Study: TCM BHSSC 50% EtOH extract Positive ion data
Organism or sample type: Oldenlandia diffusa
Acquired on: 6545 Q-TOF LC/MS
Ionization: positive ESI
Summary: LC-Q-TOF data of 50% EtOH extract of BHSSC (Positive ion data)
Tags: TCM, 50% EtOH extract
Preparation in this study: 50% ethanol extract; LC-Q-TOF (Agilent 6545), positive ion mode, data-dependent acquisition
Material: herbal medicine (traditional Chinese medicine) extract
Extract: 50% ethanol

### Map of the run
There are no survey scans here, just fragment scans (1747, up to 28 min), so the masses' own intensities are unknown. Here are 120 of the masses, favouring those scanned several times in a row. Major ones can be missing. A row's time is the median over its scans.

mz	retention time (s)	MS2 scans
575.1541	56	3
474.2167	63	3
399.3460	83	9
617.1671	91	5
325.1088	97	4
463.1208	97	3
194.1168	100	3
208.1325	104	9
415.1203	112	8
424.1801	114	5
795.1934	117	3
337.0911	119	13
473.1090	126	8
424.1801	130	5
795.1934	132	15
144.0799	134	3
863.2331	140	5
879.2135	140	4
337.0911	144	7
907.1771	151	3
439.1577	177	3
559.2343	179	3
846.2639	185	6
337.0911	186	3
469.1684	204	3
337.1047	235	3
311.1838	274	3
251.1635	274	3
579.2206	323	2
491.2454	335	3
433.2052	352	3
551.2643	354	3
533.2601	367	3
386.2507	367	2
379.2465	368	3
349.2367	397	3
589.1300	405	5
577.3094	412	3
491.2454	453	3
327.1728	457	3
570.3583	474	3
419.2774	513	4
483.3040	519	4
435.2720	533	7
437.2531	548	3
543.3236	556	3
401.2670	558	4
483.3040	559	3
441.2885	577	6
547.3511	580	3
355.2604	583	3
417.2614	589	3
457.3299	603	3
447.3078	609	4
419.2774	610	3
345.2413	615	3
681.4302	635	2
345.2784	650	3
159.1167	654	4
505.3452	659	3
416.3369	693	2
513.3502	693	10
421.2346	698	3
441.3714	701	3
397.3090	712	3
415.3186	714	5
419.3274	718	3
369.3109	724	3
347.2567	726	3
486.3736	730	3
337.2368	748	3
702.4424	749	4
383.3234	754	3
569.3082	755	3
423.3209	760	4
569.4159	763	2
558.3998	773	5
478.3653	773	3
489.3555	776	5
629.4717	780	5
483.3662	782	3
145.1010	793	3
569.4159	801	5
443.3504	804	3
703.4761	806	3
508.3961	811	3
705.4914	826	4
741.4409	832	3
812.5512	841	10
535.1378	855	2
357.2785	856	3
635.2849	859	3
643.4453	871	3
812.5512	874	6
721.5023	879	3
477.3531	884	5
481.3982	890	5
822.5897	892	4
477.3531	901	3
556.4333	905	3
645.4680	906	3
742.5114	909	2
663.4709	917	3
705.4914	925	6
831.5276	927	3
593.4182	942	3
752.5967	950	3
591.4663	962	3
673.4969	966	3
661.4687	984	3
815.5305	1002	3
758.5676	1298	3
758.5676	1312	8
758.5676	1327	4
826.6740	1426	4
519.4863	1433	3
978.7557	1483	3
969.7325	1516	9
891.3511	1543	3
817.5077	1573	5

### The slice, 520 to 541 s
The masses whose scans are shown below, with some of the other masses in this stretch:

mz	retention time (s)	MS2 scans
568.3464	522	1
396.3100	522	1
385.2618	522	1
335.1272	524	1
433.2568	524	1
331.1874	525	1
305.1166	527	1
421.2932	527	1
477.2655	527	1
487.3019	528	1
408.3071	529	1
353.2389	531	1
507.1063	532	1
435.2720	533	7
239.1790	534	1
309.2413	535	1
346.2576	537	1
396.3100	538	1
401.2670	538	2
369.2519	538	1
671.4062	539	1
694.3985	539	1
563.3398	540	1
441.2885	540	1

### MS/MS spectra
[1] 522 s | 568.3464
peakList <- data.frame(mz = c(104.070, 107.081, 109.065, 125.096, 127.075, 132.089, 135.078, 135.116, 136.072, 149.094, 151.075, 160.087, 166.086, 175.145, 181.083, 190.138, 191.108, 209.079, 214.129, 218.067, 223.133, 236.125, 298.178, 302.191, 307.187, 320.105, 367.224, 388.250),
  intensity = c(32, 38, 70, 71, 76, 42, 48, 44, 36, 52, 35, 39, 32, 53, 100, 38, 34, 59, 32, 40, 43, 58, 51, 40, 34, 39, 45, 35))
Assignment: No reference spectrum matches. Formula: undetermined. By mass alone: 104.070 C4H10NO2+.

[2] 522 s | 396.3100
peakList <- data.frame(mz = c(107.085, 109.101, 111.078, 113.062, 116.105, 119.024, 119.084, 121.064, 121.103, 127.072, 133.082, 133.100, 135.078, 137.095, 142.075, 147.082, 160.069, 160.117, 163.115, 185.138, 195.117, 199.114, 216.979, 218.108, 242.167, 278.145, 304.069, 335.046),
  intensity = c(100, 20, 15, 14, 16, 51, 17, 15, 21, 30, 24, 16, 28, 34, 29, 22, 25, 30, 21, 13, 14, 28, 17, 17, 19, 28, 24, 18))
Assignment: The ion is C23H42NO4+. Some main peaks are unassigned, so the spectrum may be mixed.

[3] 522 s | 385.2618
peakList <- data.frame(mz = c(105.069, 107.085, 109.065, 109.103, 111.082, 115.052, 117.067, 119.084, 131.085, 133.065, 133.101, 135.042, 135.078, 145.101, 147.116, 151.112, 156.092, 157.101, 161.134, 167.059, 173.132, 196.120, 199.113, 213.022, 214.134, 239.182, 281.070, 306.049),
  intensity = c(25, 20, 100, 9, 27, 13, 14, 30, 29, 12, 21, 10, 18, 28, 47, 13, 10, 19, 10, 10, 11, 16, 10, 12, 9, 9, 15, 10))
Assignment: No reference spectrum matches. Formula: undetermined. By mass alone: 173.132 C13H17+, 157.101 C12H13+, 151.112 C10H15O+, 147.116 C11H15+, 145.101 C11H13+, 131.085 C10H11+, 105.069 C8H9+.

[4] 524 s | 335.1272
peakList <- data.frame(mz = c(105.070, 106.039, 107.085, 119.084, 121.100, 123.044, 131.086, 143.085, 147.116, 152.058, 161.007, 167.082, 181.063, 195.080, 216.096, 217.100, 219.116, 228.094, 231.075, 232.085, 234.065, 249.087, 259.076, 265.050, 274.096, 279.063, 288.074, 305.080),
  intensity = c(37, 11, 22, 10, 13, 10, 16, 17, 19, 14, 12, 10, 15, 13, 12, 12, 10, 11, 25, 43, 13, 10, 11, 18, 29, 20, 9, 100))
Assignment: Best ion formula, uncertain: C21H19O4+.
Assigned peaks:
- m/z 105.070 C8H9+
- m/z 107.085 C8H11+
- m/z 119.084 C9H11+
- m/z 123.044 C7H7O2+
- m/z 131.086 C10H11+
- m/z 143.085 C11H11+
- m/z 181.063 C13H9O+
- m/z 195.080 C14H11O+
- m/z 217.100 C17H13+
- m/z 219.116 C17H15+
- m/z 259.076 C18H11O2+ (loss of C3H8O2)
- m/z 265.050 C16H9O4+ (loss of C5H10)
- m/z 279.063 C17H11O4+ (loss of C4H8)
- m/z 305.080 C19H13O4+ (loss of C2H6)

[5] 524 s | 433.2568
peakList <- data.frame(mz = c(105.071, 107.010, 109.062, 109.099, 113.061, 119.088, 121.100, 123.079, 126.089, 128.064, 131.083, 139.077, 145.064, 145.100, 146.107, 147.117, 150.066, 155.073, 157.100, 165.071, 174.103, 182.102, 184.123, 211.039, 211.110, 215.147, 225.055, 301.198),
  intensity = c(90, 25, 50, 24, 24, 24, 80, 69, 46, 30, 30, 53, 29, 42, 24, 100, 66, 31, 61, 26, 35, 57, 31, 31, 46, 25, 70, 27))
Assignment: Best ion formula, uncertain: C25H37O6+.
Assigned peaks:
- m/z 105.071 C8H9+
- m/z 123.079 C8H11O+
- m/z 145.064 C10H9O+
- m/z 145.100 C11H13+
- m/z 147.117 C11H15+
- m/z 157.100 C12H13+
- m/z 211.039 C13H7O3+
- m/z 211.110 C15H15O+
- m/z 225.055 C14H9O3+
- m/z 301.198 C16H29O5+
Ranked candidates for C25H36O6 [M+H]+:
- 0.19 hydrocortisone butyrate, CCCC(=O)OC1(C(=O)CO)CCC2C3CCC4=CC(=O)CCC4(C)C3C(O)CC21C
- 0.04 CC(O)CC(=O)OC1(C(=O)CO)CCC2C3CCC4=CC(=O)CCC4(C)C3CCC21C
- 0.77 none of these

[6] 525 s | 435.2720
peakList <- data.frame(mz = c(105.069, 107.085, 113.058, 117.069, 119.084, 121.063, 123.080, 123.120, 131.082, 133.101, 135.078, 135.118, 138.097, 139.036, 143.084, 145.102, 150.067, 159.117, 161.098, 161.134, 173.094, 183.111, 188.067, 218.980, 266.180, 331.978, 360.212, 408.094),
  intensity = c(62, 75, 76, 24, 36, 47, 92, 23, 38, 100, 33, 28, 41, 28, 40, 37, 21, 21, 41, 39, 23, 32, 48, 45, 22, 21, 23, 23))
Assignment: Best ion formula, uncertain: C25H39O6+.
Assigned peaks:
- m/z 105.069 C8H9+
- m/z 107.085 C8H11+
- m/z 113.058 C6H9O2+
- m/z 117.069 C9H9+
- m/z 119.084 C9H11+
- m/z 121.063 C8H9O+
- m/z 123.080 C8H11O+
- m/z 143.084 C11H11+
- m/z 145.102 C11H13+
- m/z 159.117 C12H15+
- m/z 173.094 C12H13O+

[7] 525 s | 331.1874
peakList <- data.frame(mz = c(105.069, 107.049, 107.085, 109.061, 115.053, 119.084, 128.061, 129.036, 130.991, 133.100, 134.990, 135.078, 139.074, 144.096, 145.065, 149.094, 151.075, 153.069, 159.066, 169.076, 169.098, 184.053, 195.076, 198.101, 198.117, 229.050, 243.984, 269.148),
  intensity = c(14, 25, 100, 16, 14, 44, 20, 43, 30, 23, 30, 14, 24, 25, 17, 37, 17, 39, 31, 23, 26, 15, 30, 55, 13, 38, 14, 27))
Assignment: The ion is C18H28NaO4+. Another ion of the same compound would help confirm this.
Assigned peaks:
- m/z 105.069 C8H9+
- m/z 107.049 C7H7O+
- m/z 107.085 C8H11+
- m/z 109.061 C5H10NaO+
- m/z 135.078 C7H12NaO+
- m/z 139.074 C8H11O2+
- m/z 145.065 C10H9O+
- m/z 149.094 C8H14NaO+
- m/z 151.075 C9H11O2+
- m/z 153.069 C12H9+
- m/z 159.066 C7H11O4+
- m/z 269.148 C16H22NaO2+ (loss of C2H6O2)

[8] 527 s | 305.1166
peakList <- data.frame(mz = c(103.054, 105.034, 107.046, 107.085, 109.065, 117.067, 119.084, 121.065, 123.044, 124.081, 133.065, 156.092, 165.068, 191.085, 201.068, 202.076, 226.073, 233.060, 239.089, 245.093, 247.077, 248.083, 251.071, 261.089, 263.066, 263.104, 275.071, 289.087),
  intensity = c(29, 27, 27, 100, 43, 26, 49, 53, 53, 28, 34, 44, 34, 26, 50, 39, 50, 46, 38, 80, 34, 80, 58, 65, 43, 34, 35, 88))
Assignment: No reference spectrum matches. Formula: undetermined. Neutral losses: C2H2O to 263.104, C2H4O2 to 245.093. By mass alone: 121.065 C8H9O+, 107.085 C8H11+, 103.054 C8H7+.

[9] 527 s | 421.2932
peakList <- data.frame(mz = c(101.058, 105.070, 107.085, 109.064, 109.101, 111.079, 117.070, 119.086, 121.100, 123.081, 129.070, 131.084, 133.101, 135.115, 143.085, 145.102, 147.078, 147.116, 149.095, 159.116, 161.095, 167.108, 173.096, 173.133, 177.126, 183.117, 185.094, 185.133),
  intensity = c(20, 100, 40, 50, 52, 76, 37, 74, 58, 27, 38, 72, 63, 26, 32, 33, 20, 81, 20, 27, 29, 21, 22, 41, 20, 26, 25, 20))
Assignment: Best ion formula, uncertain: C25H41O5+.
Assigned peaks:
- m/z 101.058 C5H9O2+
- m/z 105.070 C8H9+
- m/z 107.085 C8H11+
- m/z 109.064 C7H9O+
- m/z 109.101 C8H13+
- m/z 111.079 C7H11O+
- m/z 117.070 C9H9+
- m/z 119.086 C9H11+
- m/z 123.081 C8H11O+
- m/z 129.070 C10H9+
- m/z 131.084 C10H11+
- m/z 143.085 C11H11+
- m/z 145.102 C11H13+
- m/z 147.116 C11H15+
- m/z 149.095 C10H13O+
- m/z 159.116 C12H15+
- m/z 161.095 C11H13O+
- m/z 173.096 C12H13O+
- m/z 173.133 C13H17+
- m/z 177.126 C12H17O+
- m/z 183.117 C14H15+
- m/z 185.094 C13H13O+
- m/z 185.133 C14H17+

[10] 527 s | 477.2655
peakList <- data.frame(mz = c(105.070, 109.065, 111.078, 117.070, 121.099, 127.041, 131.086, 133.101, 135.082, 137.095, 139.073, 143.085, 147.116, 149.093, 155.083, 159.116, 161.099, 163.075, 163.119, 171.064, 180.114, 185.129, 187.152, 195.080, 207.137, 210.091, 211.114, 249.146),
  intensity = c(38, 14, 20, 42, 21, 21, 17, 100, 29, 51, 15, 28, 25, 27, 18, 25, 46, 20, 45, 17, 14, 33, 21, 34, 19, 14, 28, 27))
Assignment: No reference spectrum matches. Formula: undetermined. By mass alone: 131.086 C10H11+, 117.070 C9H9+, 105.070 C8H9+.

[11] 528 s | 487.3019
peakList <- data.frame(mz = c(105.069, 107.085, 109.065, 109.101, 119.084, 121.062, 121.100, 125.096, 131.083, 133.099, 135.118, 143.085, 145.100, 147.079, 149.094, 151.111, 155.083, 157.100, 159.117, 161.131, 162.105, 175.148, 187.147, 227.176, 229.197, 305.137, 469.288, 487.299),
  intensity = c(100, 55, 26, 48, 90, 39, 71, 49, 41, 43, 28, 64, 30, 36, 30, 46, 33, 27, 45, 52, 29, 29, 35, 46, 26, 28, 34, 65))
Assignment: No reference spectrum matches. Formula candidates: C27H44NaO6+ 0.45. Neutral losses: H2O to 469.288. By mass alone: 159.117 C12H15+, 125.096 C8H13O+, 109.101 C8H13+, 107.085 C8H11+, 105.069 C8H9+.

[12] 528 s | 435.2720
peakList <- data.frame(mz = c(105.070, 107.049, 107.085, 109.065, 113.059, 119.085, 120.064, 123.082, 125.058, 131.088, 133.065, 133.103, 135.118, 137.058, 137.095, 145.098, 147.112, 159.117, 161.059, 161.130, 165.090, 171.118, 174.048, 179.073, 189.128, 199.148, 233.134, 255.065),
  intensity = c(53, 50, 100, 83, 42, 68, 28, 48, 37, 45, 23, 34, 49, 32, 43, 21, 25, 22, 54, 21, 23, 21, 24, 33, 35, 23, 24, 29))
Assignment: Best ion formula, uncertain: C25H39O6+. This scan alone may not settle the call.
Assigned peaks:
- m/z 105.070 C8H9+
- m/z 107.049 C7H7O+
- m/z 107.085 C8H11+
- m/z 109.065 C7H9O+
- m/z 113.059 C6H9O2+
- m/z 119.085 C9H11+
- m/z 133.065 C9H9O+
- m/z 137.058 C8H9O2+
- m/z 137.095 C9H13O+
- m/z 159.117 C12H15+
- m/z 161.059 C10H9O2+
- m/z 165.090 C10H13O2+
- m/z 189.128 C13H17O+
- m/z 199.148 C15H19+

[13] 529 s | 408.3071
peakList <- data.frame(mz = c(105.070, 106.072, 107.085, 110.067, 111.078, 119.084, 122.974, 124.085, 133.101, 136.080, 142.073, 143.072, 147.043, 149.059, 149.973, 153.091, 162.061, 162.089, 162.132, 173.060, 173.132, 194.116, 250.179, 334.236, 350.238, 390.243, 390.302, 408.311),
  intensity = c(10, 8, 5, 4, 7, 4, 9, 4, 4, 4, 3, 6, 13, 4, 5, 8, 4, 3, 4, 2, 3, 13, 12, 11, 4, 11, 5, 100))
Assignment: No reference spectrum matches. Formula: undetermined. By mass alone: 173.132 C13H17+, 107.085 C8H11+, 105.070 C8H9+.

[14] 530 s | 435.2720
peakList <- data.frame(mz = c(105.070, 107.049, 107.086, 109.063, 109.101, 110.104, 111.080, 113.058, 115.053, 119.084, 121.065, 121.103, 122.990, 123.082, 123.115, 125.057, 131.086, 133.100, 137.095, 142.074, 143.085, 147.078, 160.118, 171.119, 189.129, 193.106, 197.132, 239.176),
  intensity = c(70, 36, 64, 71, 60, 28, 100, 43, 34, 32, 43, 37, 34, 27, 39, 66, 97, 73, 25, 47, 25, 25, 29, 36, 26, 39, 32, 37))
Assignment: Best ion formula, uncertain: C25H39O6+. This scan alone may not settle the call.
Assigned peaks:
- m/z 105.070 C8H9+
- m/z 107.049 C7H7O+
- m/z 107.086 C8H11+
- m/z 109.063 C7H9O+
- m/z 109.101 C8H13+
- m/z 111.080 C7H11O+
- m/z 113.058 C6H9O2+
- m/z 115.053 C9H7+
- m/z 119.084 C9H11+
- m/z 121.065 C8H9O+
- m/z 131.086 C10H11+
- m/z 137.095 C9H13O+
- m/z 143.085 C11H11+
- m/z 193.106 C8H17O5+
- m/z 197.132 C15H17+

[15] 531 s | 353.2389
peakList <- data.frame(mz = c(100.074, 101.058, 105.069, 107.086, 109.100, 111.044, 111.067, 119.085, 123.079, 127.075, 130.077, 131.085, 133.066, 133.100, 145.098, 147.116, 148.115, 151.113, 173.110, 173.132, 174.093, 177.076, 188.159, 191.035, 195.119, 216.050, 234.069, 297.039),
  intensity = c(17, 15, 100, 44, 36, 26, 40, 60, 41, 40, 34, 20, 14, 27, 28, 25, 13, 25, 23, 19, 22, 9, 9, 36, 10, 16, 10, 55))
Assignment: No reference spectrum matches. Formula: undetermined. By mass alone: 107.086 C8H11+, 105.069 C8H9+.

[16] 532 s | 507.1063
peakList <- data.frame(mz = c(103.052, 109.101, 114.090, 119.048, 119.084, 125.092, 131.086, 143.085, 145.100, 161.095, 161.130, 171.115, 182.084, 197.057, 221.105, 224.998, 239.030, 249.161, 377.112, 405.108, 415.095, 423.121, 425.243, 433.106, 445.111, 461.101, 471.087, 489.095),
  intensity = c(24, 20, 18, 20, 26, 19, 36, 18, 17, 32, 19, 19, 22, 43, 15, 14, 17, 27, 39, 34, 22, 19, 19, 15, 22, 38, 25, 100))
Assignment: Best ion formula, uncertain: C30H19O8+.

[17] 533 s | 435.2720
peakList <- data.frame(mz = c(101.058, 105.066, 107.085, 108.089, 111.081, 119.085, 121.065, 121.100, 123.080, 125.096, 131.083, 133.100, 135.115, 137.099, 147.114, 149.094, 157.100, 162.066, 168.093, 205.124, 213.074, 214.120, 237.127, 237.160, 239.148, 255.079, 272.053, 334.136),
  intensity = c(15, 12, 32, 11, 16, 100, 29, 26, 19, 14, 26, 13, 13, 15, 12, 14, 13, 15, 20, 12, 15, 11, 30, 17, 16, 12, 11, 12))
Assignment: Best ion formula, uncertain: C25H39O6+. This scan alone may not settle the call.
Assigned peaks:
- m/z 101.058 C5H9O2+
- m/z 107.085 C8H11+
- m/z 111.081 C7H11O+
- m/z 119.085 C9H11+
- m/z 121.065 C8H9O+
- m/z 123.080 C8H11O+
- m/z 125.096 C8H13O+
- m/z 157.100 C12H13+
- m/z 213.074 C10H13O5+
- m/z 237.127 C17H17O+
- m/z 239.148 C10H23O6+

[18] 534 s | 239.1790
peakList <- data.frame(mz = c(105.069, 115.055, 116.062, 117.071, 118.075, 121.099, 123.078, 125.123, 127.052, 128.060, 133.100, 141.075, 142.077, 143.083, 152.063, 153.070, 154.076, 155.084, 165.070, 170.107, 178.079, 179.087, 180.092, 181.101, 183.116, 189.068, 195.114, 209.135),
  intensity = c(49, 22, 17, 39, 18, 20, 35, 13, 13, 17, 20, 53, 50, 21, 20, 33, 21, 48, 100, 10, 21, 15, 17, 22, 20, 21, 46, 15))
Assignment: Best ion formula, uncertain: C18H23+.
Assigned peaks:
- m/z 105.069 C8H9+
- m/z 115.055 C9H7+
- m/z 117.071 C9H9+
- m/z 127.052 C10H7+
- m/z 153.070 C12H9+ (loss of C6H14)
- m/z 155.084 C12H11+ (loss of C6H12)
- m/z 181.101 C14H13+ (loss of C4H10)
- m/z 183.116 C14H15+ (loss of C4H8)
- m/z 195.114 C15H15+ (loss of C3H8)

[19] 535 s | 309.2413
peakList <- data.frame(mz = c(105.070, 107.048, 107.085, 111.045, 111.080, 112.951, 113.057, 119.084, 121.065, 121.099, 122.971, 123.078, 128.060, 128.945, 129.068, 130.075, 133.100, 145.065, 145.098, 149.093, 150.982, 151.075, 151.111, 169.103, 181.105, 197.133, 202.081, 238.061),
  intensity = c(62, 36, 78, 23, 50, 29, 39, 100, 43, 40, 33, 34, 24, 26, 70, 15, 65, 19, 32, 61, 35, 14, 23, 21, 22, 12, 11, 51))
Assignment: The ion is C19H33O3+. Some main peaks are unassigned, so the spectrum may be mixed.

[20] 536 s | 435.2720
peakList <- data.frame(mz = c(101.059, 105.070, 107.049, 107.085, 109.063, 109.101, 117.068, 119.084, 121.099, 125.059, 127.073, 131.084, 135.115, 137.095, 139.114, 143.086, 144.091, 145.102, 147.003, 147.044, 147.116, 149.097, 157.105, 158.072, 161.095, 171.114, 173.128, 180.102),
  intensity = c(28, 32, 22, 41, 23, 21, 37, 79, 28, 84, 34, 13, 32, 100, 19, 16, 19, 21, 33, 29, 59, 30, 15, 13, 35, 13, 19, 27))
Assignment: Best ion formula, uncertain: C25H39O6+.
Assigned peaks:
- m/z 101.059 C5H9O2+
- m/z 105.070 C8H9+
- m/z 107.049 C7H7O+
- m/z 107.085 C8H11+
- m/z 109.101 C8H13+
- m/z 119.084 C9H11+
- m/z 125.059 C7H9O2+
- m/z 135.115 C10H15+
- m/z 137.095 C9H13O+
- m/z 143.086 C11H11+
- m/z 145.102 C11H13+
- m/z 147.044 C9H7O2+
- m/z 147.116 C11H15+
- m/z 161.095 C11H13O+

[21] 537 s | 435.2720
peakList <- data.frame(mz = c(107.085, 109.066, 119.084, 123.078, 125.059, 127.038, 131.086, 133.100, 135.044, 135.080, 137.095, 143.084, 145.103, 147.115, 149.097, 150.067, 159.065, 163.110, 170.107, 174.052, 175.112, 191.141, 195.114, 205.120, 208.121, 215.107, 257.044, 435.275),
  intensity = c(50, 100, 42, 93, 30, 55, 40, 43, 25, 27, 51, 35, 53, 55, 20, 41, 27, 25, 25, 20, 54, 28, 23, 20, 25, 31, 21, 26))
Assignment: Best ion formula, uncertain: C25H39O6+. This scan alone may not settle the call.
Assigned peaks:
- m/z 107.085 C8H11+
- m/z 109.066 C7H9O+
- m/z 119.084 C9H11+
- m/z 125.059 C7H9O2+
- m/z 127.038 C6H7O3+
- m/z 131.086 C10H11+
- m/z 135.044 C8H7O2+
- m/z 135.080 C9H11O+
- m/z 137.095 C9H13O+
- m/z 143.084 C11H11+
- m/z 147.115 C11H15+
- m/z 149.097 C10H13O+
- m/z 159.065 C7H11O4+
- m/z 163.110 C11H15O+
- m/z 175.112 C12H15O+
- m/z 191.141 C13H19O+
- m/z 215.107 C14H15O2+
- m/z 435.275 precursor

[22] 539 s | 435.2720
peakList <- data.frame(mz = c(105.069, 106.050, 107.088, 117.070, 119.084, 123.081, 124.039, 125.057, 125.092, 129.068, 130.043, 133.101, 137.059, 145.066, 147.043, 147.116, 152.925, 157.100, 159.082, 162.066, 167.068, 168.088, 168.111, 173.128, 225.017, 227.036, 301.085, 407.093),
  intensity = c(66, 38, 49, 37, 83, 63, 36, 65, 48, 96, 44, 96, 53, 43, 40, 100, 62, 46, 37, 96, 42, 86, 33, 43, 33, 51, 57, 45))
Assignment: Best ion formula, uncertain: C25H39O6+. Some main peaks are unassigned, so the spectrum may be mixed.

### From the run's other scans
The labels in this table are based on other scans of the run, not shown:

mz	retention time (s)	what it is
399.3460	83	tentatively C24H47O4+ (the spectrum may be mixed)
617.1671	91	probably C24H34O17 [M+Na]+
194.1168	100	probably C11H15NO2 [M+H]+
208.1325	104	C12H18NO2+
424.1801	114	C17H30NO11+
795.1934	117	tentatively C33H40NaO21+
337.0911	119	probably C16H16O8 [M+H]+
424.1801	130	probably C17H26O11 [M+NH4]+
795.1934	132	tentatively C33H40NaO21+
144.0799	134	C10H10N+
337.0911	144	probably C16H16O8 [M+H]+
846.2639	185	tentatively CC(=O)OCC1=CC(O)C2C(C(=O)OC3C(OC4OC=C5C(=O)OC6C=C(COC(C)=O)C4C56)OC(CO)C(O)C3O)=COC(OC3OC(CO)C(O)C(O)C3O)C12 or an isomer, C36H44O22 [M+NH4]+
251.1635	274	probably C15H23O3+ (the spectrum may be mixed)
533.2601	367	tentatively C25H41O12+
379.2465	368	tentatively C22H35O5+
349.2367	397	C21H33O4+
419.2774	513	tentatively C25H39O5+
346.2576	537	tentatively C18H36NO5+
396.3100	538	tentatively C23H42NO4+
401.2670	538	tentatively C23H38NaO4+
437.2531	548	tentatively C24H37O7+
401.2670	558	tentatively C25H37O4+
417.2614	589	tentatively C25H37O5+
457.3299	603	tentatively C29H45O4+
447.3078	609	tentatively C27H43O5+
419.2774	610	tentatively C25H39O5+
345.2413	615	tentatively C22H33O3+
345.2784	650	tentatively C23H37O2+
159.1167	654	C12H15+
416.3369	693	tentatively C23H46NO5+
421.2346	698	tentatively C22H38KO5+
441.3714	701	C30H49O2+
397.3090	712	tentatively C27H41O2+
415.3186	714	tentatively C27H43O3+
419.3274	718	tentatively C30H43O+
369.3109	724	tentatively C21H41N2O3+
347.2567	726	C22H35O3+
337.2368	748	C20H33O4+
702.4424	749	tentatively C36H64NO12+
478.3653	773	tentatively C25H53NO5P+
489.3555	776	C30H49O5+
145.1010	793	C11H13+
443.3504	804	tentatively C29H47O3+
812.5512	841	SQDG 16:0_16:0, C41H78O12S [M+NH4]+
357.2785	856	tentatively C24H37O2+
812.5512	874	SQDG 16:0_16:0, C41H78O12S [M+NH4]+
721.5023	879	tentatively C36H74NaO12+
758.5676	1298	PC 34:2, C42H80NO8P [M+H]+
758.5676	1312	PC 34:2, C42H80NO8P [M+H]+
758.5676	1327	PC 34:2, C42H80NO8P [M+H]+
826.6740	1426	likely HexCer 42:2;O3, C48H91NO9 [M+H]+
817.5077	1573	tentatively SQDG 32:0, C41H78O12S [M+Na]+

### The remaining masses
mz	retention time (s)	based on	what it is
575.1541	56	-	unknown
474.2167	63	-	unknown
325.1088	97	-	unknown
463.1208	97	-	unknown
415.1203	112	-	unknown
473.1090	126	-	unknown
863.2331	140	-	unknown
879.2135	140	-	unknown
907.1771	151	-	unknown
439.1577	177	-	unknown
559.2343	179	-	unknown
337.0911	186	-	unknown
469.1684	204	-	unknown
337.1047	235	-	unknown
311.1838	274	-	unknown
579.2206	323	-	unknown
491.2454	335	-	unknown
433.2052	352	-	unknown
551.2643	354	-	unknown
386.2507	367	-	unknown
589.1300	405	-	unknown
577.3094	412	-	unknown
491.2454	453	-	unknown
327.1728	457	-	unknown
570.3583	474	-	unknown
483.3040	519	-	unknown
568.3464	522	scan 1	unknown
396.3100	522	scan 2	probably C23H42NO4+ (the spectrum may be mixed)
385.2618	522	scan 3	unknown
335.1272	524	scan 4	tentatively C21H19O4+
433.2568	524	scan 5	tentatively C25H37O6+
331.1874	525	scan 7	probably C18H28NaO4+
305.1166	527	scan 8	unknown
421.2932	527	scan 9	tentatively C25H41O5+
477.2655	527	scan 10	unknown
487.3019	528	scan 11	unknown
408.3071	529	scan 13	unknown
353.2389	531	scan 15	unknown
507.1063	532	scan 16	tentatively C30H19O8+
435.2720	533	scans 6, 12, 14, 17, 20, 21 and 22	tentatively C25H39O6+
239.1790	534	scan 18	tentatively C18H23+
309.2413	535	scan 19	probably C19H33O3+ (the spectrum may be mixed)
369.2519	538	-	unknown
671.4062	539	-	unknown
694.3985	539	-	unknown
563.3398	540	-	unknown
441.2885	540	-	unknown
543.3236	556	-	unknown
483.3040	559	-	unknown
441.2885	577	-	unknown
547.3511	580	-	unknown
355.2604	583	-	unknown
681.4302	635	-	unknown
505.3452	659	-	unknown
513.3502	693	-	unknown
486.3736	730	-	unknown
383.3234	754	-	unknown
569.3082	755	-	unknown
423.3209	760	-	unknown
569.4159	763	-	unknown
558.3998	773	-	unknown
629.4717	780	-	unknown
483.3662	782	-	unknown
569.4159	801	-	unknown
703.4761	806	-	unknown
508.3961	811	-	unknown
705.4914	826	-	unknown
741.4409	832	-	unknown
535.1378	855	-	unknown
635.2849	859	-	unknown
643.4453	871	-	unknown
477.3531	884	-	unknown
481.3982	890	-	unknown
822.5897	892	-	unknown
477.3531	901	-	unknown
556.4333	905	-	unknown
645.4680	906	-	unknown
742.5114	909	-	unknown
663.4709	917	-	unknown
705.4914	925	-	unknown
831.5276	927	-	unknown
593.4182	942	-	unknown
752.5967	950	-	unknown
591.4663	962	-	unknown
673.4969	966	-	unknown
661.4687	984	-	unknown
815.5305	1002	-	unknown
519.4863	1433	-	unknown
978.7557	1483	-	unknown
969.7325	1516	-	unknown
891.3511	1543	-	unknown